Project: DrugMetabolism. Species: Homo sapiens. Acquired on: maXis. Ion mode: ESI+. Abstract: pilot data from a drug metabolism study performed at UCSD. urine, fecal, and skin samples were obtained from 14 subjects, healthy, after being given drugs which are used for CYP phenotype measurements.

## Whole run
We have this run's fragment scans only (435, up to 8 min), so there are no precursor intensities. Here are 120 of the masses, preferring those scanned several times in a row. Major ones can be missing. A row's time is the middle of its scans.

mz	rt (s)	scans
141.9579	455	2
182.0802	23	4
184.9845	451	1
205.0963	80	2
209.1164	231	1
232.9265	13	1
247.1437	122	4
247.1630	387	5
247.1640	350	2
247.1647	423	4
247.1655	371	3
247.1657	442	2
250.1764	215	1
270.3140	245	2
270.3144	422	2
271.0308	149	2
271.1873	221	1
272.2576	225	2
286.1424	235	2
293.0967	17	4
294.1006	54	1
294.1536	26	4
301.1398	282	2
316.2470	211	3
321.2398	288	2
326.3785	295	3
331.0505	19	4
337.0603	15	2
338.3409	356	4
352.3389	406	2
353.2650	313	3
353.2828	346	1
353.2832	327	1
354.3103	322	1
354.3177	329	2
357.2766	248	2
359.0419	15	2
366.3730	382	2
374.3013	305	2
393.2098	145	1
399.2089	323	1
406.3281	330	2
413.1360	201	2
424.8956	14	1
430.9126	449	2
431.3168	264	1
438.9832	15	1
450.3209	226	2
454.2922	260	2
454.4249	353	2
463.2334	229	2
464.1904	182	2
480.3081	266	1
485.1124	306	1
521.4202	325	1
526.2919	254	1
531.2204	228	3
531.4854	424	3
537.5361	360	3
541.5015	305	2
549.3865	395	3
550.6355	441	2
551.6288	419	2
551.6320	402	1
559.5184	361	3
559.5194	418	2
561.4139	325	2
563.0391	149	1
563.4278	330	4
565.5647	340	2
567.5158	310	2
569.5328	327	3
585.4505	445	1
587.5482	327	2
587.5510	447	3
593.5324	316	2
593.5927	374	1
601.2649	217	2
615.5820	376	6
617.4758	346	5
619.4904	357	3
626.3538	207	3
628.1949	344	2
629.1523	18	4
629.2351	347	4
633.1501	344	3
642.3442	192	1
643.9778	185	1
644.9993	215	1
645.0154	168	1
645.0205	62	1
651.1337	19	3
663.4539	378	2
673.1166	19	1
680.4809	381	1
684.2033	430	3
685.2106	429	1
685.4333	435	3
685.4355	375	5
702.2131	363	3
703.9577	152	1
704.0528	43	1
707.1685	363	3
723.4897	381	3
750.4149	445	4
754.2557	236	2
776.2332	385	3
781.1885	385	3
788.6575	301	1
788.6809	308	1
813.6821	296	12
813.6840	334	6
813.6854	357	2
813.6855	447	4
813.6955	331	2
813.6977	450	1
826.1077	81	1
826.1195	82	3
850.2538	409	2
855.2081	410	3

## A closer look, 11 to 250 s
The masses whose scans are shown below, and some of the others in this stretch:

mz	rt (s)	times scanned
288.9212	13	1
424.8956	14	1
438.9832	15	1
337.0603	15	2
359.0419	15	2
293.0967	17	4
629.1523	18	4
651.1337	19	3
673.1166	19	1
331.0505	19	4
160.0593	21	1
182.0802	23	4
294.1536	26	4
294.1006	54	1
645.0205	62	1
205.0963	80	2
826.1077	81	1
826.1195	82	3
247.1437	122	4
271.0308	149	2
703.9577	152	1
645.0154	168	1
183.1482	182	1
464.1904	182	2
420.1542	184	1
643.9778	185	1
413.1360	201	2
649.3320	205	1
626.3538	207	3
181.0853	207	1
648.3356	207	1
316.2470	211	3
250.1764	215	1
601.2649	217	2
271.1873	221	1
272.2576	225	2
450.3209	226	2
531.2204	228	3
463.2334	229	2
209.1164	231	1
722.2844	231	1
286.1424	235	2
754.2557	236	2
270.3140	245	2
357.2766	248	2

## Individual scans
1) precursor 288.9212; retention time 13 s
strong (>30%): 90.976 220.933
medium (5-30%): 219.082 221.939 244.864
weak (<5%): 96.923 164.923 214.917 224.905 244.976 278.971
Reads as inorganic or metal-containing ion. Confidence 0.80.

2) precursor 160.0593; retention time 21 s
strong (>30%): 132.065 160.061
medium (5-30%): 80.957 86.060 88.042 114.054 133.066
Tentative composition C6H10NO4+. This scan alone may not settle the call. Confidence 0.83.
Possible structures (probability): 2-(2-oxomorpholin-4-yl)acetic acid, O=C(O)CN1CCOC(=O)C1 as [M+H]+ (0.08); N-(2-hydroxyethyl)iminodiacetic acid, O=C(O)CN(CCO)CC(=O)O as [M+H-H2O]+ (0.05); not listed (0.87)

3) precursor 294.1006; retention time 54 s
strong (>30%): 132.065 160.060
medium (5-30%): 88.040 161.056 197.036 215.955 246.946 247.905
[M+H]+ of C10H16N2O8; best candidate, uncertain: EDTA, O=C(O)CN(CCN(CC(=O)O)CC(=O)O)CC(=O)O. What was isolated is the M+1 isotope of that ion. Confidence 0.67.

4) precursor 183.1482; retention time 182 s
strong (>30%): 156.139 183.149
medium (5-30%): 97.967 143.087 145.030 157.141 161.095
Ion C10H19N2O+, likely [M+H]+ of C10H18N2O; structure open. This scan alone may not settle the call. Confidence 0.75.

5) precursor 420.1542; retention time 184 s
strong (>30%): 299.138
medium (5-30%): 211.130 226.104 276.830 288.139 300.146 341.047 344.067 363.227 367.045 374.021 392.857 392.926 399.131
Tentative composition C20H26N3O5S+. This scan alone may not settle the call. Confidence 0.67.

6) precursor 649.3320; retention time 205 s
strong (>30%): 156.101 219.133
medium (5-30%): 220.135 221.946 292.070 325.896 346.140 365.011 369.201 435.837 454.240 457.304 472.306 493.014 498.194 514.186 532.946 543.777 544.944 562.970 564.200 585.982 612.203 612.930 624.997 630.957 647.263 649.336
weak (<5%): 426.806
Tentative composition C32H51NNaO11+. What was isolated is the M+1 isotope of that ion. Confidence 0.58.

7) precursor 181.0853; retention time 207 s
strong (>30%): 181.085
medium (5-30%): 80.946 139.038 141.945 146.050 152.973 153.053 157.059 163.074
Ion C10H13O3+, likely [M+H]+ of C10H12O3; structure open.

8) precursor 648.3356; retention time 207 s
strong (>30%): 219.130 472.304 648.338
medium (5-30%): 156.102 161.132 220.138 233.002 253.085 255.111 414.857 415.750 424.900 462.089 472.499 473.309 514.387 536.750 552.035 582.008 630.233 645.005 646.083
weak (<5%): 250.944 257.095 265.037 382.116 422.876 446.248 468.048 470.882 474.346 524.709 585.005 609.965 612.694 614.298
Tentative composition C32H51NNaO11+. This scan alone may not settle the call.

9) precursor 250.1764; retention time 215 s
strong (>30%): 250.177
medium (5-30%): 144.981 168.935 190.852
The ion is C13H25NNaO2+. This ion alone may not settle the call.

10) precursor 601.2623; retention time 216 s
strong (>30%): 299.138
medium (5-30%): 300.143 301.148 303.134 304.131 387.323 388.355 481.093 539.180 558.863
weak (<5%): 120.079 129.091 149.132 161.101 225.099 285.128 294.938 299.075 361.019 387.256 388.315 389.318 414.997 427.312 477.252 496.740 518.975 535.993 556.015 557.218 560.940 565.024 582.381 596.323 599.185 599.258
Tentative composition C33H37N4O7+. This scan alone may not settle the call. Confidence 0.77.

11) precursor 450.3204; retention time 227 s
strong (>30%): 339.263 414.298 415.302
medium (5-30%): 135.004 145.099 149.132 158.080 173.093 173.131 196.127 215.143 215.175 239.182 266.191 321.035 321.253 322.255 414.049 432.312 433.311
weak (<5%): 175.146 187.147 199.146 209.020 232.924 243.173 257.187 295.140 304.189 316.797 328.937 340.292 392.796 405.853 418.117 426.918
Assigned product ions: 432.312 C26H42NO4+, 414.298 C26H40NO3+, 339.263 C24H35O+, 173.131 C13H17+, 158.080 C7H12NO3+, 145.099 C11H13+. [M+H]+ of C26H43NO5; best candidate, uncertain: glycodeoxycholic acid, CC(CCC(=O)NCC(=O)O)C1CCC2C3CCC4CC(O)CCC4(C)C3CC(O)C12C. Confidence 0.56. Likely class: Steroids and steroid derivatives.
Possible structures for C26H43NO5 [M+H]+ (probability): glycodeoxycholic acid, CC(CCC(=O)NCC(=O)O)C1CCC2C3CCC4CC(O)CCC4(C)C3CC(O)C12C (0.56); Glycohyodeoxycholic acid, CC(CCC(=O)NCC(=O)O)C1CCC2C3CC(O)C4CC(O)CCC4(C)C3CCC12C (0.04); not listed (0.40)

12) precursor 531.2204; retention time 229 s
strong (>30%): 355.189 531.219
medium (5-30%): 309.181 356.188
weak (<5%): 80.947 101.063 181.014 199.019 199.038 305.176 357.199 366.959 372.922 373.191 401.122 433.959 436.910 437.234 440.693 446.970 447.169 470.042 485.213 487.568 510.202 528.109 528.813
Assigned product ions: 485.213 C25H34NaO8+, 357.199 C20H30NaO4+, 199.038 C12H7O3+. Tentative composition C26H36NaO10+. Confidence 0.62.

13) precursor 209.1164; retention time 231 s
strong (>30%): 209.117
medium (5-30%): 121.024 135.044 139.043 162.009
Ion C12H17O3+, likely [M+H]+ of C12H16O3; structure open.

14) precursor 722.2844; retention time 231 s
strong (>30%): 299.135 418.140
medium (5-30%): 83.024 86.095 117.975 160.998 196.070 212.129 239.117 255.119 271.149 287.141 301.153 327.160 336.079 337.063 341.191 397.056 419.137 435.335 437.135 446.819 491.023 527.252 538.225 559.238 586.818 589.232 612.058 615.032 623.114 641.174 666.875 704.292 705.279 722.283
By mass alone: 86.095 C5H12N+, 83.024 C3H3N2O+.

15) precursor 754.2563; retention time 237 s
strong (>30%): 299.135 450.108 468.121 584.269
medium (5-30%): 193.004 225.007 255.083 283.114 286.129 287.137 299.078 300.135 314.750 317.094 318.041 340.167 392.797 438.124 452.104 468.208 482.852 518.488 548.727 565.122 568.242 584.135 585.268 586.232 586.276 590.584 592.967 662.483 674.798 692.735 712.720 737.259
Formula candidates: C34H44NO18+ 0.25.

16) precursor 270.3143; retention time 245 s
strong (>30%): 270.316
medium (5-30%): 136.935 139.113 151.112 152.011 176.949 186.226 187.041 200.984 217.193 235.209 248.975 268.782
Tentative composition C18H40N+. This scan alone may not settle the call.

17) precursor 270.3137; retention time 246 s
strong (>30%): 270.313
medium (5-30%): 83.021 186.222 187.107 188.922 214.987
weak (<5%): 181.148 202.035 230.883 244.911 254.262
Tentative composition C18H40N+.

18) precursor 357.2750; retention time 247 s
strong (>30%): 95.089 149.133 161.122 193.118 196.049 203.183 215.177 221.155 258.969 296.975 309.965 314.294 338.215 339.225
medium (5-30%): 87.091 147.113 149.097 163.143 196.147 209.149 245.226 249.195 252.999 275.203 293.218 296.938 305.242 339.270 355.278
By mass alone: 149.133 C11H17+, 87.091 C4H11N2+.

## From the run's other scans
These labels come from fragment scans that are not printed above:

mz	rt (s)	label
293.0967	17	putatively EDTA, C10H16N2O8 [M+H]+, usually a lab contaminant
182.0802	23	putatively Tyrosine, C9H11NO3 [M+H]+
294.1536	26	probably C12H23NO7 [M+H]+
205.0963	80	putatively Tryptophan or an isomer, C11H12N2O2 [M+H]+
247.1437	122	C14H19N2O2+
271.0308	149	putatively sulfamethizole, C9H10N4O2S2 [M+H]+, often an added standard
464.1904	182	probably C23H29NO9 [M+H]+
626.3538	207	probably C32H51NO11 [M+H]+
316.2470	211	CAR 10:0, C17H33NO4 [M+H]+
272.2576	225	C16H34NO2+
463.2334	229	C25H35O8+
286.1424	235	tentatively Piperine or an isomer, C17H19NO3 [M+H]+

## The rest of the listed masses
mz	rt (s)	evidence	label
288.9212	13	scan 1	probably an inorganic or metal-containing ion
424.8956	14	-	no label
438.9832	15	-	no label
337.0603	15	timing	probably [M+2Na-H]+ of the molecule that gives 293.0967 (putatively EDTA), usually a lab contaminant
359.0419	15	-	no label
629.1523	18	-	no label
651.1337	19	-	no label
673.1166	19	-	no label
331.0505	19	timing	probably [M+K]+ of the molecule that gives 293.0967 (putatively EDTA), usually a lab contaminant
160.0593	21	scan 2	tentatively C6H10NO4+
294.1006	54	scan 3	perhaps an isotope peak of C10H17N2O8+
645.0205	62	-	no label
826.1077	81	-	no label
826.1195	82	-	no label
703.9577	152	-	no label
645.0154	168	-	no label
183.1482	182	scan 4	probably C10H18N2O [M+H]+
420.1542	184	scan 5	tentatively C20H26N3O5S+
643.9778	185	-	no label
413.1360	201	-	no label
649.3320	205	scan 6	perhaps an isotope peak of C32H51NNaO11+
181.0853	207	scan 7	probably C10H12O3 [M+H]+
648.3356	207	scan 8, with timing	probably [M+Na]+ of the molecule that gives 626.3538 (C32H51NO11)
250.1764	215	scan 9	probably C13H25NNaO2+
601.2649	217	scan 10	tentatively C33H37N4O7+
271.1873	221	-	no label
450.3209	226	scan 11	tentatively glycodeoxycholic acid, C26H43NO5 [M+H]+
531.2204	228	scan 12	tentatively C26H36NaO10+
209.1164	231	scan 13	probably C12H16O3 [M+H]+
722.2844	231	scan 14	no label
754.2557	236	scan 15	no label
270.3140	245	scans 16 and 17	tentatively C18H40N+
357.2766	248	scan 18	no label

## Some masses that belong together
- At 17 s, 3 masses probably come from one molecule, putatively EDTA (C10H16N2O8), usually a lab contaminant: 293.0967 [M+H]+, 331.0505 [M+K]+ and 337.0603 [M+2Na-H]+.
- At 207 s, 2 masses probably come from one molecule, C32H51NO11: 626.3538 [M+H]+ and 648.3356 [M+Na]+.